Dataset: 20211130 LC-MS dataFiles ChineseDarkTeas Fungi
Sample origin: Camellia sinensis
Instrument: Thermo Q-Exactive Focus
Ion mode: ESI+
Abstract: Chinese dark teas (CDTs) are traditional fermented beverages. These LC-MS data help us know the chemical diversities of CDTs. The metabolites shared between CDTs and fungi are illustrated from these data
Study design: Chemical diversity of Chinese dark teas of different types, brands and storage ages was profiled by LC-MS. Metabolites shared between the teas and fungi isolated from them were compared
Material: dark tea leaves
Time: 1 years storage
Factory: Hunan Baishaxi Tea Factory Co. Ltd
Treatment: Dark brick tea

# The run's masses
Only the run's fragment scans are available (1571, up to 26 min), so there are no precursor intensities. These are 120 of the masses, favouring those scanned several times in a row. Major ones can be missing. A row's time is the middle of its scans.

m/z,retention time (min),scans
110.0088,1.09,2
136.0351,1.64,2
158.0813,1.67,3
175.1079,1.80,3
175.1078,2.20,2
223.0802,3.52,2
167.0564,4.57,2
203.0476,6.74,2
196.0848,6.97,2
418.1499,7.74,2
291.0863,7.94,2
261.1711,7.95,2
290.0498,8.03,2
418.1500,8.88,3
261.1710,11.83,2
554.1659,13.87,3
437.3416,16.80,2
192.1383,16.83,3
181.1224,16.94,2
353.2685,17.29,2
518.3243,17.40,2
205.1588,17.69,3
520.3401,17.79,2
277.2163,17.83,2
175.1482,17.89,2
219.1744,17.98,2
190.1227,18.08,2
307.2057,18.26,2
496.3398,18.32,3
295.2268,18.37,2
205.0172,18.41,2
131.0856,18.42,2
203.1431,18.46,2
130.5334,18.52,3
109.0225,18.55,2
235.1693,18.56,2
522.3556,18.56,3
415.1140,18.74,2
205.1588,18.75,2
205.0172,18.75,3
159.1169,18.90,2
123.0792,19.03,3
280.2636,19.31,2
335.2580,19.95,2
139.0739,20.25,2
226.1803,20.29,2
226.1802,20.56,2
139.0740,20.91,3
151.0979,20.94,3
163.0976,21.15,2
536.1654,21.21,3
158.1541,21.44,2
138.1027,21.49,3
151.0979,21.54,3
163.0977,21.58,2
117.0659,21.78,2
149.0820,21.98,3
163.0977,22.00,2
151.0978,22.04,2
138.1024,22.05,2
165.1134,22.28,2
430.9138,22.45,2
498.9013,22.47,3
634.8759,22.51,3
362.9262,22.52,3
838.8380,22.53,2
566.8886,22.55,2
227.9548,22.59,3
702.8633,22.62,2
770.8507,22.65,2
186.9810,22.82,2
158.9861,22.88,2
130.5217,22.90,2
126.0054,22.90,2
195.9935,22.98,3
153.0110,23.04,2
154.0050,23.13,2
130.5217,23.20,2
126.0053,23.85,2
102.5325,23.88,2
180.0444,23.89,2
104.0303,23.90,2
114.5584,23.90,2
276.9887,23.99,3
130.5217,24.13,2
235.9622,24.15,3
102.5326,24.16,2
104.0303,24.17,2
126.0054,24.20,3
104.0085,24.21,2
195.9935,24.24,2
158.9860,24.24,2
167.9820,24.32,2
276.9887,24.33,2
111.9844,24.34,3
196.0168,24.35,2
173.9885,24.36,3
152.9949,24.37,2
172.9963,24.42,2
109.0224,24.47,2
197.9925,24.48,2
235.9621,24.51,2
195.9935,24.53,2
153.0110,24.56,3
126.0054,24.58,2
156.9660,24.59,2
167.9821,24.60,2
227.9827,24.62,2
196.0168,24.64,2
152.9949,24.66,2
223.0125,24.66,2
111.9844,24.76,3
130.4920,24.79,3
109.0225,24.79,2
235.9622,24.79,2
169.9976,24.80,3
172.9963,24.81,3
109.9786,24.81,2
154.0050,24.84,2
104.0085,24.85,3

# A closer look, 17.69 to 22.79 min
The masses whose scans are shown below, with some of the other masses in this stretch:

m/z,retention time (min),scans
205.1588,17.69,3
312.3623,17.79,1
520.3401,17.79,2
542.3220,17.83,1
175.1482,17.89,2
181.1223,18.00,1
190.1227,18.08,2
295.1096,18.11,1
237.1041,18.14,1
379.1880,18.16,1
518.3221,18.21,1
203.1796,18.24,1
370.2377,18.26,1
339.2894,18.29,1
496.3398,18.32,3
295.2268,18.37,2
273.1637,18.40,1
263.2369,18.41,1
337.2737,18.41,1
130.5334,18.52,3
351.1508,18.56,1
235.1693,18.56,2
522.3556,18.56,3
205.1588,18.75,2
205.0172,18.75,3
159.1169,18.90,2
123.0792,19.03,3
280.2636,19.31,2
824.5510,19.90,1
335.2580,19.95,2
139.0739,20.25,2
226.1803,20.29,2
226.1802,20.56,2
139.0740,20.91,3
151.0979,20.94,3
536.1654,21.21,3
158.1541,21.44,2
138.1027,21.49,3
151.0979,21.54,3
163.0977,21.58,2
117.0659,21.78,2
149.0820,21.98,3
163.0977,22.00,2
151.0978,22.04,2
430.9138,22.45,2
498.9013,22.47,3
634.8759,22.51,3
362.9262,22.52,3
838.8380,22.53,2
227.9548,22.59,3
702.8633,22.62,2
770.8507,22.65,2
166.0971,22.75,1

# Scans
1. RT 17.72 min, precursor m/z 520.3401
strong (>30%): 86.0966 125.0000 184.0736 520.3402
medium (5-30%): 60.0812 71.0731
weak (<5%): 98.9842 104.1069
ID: [M+H]+ of LPC 18:2, C26H50NO7P (rule-based lipid annotation).
Assigned peaks: 520.3402: precursor; 184.0736: C5H15NO4P+; 125.0000: C2H6O4P+; 104.1069: C5H14NO+; 98.9842: H4O4P+; 86.0966: C5H12N+; 60.0812: C3H10N+

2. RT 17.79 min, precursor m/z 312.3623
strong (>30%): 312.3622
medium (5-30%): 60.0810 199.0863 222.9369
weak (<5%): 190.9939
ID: The ion is C21H46N+. A better scan would help confirm this.

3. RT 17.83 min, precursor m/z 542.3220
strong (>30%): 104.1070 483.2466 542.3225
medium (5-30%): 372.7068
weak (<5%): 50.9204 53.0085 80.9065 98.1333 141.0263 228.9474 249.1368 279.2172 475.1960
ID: Comes out with scan 1, and together they fit one molecule, C26H50NO7P, as [M+H]+ there and [M+Na]+ here. A weak lead: LPC 18:2, C26H50NO7P, [M+Na]+.

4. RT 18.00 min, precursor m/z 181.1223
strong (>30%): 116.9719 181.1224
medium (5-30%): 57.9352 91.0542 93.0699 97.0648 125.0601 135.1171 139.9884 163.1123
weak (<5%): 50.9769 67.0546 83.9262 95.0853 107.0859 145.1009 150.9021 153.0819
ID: The ion is C11H17O2+. A better scan would help confirm this.

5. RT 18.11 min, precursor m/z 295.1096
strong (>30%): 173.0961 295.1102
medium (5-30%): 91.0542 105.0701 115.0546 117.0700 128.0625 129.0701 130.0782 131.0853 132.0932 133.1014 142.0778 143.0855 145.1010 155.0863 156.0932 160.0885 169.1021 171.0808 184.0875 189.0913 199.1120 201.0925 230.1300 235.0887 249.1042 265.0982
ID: Best ion formula, uncertain: C16H20ClO3+. Confidence 0.71.
Assigned peaks: 295.1102: precursor; 249.1042: C15H18ClO+; 235.0887: C14H16ClO+; 230.1300: C15H18O2+•; 199.1120: C14H15O+; 189.0913: C12H13O2+; 173.0961: C12H13O+; 171.0808: C12H11O+; 169.1021: C13H13+; 160.0885: C11H12O+•; 156.0932: C12H12+•; 155.0863: C12H11+; 145.1010: C11H13+; 143.0855: C11H11+; 142.0778: C11H10+•; 133.1014: C10H13+; 132.0932: C10H12+•; 131.0853: C10H11+; 130.0782: C10H10+•; 129.0701: C10H9+; 128.0625: C10H8+•; 117.0700: C9H9+; 115.0546: C9H7+; 105.0701: C8H9+; 91.0542: C7H7+

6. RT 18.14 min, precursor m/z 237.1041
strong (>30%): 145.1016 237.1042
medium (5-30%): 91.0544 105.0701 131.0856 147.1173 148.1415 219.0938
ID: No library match. Ranked ion formulas (unconfirmed): C14H18ClO+ 0.80; C15H18K+ 0.10. If C14H18ClO+: assigned product ions: 219.0938 C14H16Cl+, 147.1173 C11H15+, 145.1016 C11H13+, 131.0856 C10H11+, 105.0701 C8H9+, 91.0544 C7H7+. Losses from the precursor: H2O to 219.0938.

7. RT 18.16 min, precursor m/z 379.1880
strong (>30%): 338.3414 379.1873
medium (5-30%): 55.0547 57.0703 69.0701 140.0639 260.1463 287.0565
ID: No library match. No formula scored well. By mass alone: 69.0701 C5H9+, 57.0703 C4H9+, 55.0547 C4H7+.

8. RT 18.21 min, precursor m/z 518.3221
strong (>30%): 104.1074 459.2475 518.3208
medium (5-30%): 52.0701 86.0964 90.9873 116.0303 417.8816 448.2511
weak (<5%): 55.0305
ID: A weak lead: LPC 16:0, C24H50NO7P, [M+Na]+.

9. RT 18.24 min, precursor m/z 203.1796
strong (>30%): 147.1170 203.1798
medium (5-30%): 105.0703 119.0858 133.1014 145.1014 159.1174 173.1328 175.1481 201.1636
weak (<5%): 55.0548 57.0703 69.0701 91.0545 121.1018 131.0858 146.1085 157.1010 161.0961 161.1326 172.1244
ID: Tentatively 2,6-di-tert-butyl-4-methylphenol, Cc1cc(C(C)(C)C)c(O)c(C(C)(C)C)c1 (C15H24O, [M+H-H2O]+). Confidence 0.57.
Assigned peaks: 203.1798: precursor; 175.1481: C13H19+; 173.1328: C13H17+; 161.1326: C12H17+; 159.1174: C12H15+; 147.1170: C11H15+; 145.1014: C11H13+; 133.1014: C10H13+; 131.0858: C10H11+; 119.0858: C9H11+; 105.0703: C8H9+; 91.0545: C7H7+
Ranked candidates for C15H24O [M+H-H2O]+: 2,6-di-tert-butyl-4-methylphenol, Cc1cc(C(C)(C)C)c(O)c(C(C)(C)C)c1 57%; other 43%

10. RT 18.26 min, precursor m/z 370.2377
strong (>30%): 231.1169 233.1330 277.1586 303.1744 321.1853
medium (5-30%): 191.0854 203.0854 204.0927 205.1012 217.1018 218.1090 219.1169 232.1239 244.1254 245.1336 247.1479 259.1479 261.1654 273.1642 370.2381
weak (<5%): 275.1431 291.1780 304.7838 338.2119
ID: C23H32NO3+; most likely C23H28O3 as [M+NH4]+. No structure assigned. Confidence 0.84.
Assigned peaks: 370.2381: precursor; 338.2119: C22H28NO2+; 321.1853: C22H25O2+; 303.1744: C22H23O+; 277.1586: C20H21O+; 275.1431: C20H19O+; 273.1642: C21H21+; 259.1479: C20H19+; 203.0854: C16H11+; 191.0854: C15H11+

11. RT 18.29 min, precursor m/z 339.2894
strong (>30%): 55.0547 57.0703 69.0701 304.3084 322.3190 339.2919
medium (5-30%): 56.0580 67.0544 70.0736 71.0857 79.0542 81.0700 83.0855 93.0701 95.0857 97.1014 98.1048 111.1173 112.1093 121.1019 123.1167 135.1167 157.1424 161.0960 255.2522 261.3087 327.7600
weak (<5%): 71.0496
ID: The ion is C21H39O3+. Confidence 0.96.
Assigned peaks: 339.2919: precursor; 161.0960: C11H13O+; 135.1167: C10H15+; 123.1167: C9H15+; 121.1019: C9H13+; 111.1173: C8H15+; 97.1014: C7H13+; 95.0857: C7H11+; 93.0701: C7H9+; 83.0855: C6H11+; 81.0700: C6H9+; 79.0542: C6H7+; 71.0857: C5H11+; 71.0496: C4H7O+; 69.0701: C5H9+; 67.0544: C5H7+; 57.0703: C4H9+; 55.0547: C4H7+

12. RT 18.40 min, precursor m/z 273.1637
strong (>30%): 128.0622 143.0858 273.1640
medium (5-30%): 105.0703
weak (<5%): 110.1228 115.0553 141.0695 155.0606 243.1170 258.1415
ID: The ion is C21H21+. A better scan would help confirm this. Confidence 0.94.
Assigned peaks: 273.1640: precursor; 143.0858: C11H11+; 128.0622: C10H8+•; 105.0703: C8H9+

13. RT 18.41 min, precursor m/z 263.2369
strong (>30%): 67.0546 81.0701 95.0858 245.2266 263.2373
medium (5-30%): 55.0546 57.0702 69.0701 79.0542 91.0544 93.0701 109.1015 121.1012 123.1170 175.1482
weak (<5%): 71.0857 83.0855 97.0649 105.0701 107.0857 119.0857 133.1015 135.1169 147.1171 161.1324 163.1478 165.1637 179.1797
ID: The ion is C18H31O+. Confidence 1.00.
Assigned peaks: 263.2373: precursor; 245.2266: C18H29+; 179.1797: C13H23+; 175.1482: C13H19+; 165.1637: C12H21+; 163.1478: C12H19+; 161.1324: C12H17+; 147.1171: C11H15+; 135.1169: C10H15+; 133.1015: C10H13+; 123.1170: C9H15+; 121.1012: C9H13+; 119.0857: C9H11+; 109.1015: C8H13+; 107.0857: C8H11+; 105.0701: C8H9+; 97.0649: C6H9O+; 95.0858: C7H11+; 93.0701: C7H9+; 91.0544: C7H7+; 83.0855: C6H11+; 81.0701: C6H9+; 79.0542: C6H7+; 71.0857: C5H11+; 69.0701: C5H9+; 67.0546: C5H7+; 57.0702: C4H9+; 55.0546: C4H7+

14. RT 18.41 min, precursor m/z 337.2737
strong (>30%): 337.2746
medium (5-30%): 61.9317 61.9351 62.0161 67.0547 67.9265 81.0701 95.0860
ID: Best ion formula, uncertain: C21H37O3+. Confidence 0.84.
Assigned peaks: 337.2746: precursor; 95.0860: C7H11+; 81.0701: C6H9+; 67.0547: C5H7+
Ranked candidates for C21H36O3 [M+H]+: COCOC1CC2C(CCC2C(C)C)C(=O)C2C(C)CCC2C1C 13%; other 87%

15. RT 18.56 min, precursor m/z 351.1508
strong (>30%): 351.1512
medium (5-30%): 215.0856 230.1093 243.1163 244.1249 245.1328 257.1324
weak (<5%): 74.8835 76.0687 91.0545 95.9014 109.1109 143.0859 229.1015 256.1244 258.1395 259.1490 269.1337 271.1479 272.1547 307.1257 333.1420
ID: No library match. No formula scored well. By mass alone: 143.0859 C11H11+, 91.0545 C7H7+.

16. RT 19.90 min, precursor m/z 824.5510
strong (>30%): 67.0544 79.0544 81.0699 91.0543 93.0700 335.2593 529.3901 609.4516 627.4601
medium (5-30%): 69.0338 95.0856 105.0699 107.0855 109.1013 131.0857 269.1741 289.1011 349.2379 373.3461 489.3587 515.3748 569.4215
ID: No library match. No formula scored well. By mass alone: 131.0857 C10H11+, 109.1013 C8H13+, 107.0855 C8H11+, 105.0699 C8H9+, 95.0856 C7H11+, 93.0700 C7H9+, 91.0543 C7H7+, 81.0699 C6H9+, 79.0544 C6H7+, 69.0338 C4H5O+, 67.0544 C5H7+.

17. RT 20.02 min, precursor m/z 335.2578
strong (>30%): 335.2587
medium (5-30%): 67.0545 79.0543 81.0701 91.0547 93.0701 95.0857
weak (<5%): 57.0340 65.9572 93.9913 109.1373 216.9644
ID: Probably MG 18:3, C21H36O4, as [M+H-H2O]+. Confidence 0.81.
Assigned peaks: 335.2587: precursor; 95.0857: C7H11+; 93.0701: C7H9+; 91.0547: C7H7+; 81.0701: C6H9+; 79.0543: C6H7+; 67.0545: C5H7+; 57.0340: C3H5O+

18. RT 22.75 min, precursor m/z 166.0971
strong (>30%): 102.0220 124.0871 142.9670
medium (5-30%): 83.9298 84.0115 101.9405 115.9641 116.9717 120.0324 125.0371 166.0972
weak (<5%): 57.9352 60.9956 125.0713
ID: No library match. No formula scored well. Losses from the precursor: C2H2O to 124.0871. By mass alone: 124.0871 C6H10N3+.

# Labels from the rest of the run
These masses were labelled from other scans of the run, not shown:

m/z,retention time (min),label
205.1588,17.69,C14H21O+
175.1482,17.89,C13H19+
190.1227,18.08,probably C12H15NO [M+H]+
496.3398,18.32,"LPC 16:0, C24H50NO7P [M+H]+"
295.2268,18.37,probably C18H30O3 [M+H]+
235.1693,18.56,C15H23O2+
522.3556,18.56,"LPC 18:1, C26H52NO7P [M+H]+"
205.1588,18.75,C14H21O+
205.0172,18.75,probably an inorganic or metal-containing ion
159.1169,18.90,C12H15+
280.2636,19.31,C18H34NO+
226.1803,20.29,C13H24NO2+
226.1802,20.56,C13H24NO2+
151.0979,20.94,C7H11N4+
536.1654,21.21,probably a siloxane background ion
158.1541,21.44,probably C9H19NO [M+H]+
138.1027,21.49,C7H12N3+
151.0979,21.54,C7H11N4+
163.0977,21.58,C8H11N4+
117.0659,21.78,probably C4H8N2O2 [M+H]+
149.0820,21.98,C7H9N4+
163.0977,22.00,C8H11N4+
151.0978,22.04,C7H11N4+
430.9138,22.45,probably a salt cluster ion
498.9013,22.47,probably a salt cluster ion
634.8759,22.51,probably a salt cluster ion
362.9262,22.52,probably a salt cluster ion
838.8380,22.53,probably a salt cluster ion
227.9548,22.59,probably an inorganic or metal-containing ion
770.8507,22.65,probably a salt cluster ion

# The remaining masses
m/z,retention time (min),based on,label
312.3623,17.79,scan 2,probably C21H46N+
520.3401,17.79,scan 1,"LPC 18:2, C26H50NO7P [M+H]+"
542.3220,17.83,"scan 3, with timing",probably [M+Na]+ of the molecule that gives 520.3401 (LPC 18:2)
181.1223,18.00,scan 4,probably C11H17O2+
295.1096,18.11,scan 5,tentatively C16H20ClO3+
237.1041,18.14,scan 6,unlabelled
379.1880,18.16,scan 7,unlabelled
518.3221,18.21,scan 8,"tentatively LPC 16:0, C24H50NO7P [M+Na]+"
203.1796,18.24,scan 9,"tentatively 2,6-di-tert-butyl-4-methylphenol, C15H24O [M+H-H2O]+, usually a lab contaminant"
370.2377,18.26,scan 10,probably C23H28O3 [M+NH4]+
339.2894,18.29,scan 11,C21H39O3+
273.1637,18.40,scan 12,probably C21H21+
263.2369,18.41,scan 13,C18H31O+
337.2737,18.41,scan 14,tentatively C21H37O3+
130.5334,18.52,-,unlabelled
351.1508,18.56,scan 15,unlabelled
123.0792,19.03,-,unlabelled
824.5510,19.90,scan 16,unlabelled
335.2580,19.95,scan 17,"likely MG 18:3, C21H36O4 [M+H-H2O]+"
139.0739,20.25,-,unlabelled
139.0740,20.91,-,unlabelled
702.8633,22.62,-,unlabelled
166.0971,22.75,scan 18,unlabelled

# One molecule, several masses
- At 17.79 min, 2 masses probably come from one molecule, LPC 18:2 (C26H50NO7P): 520.3401 [M+H]+ and 542.3220 [M+Na]+.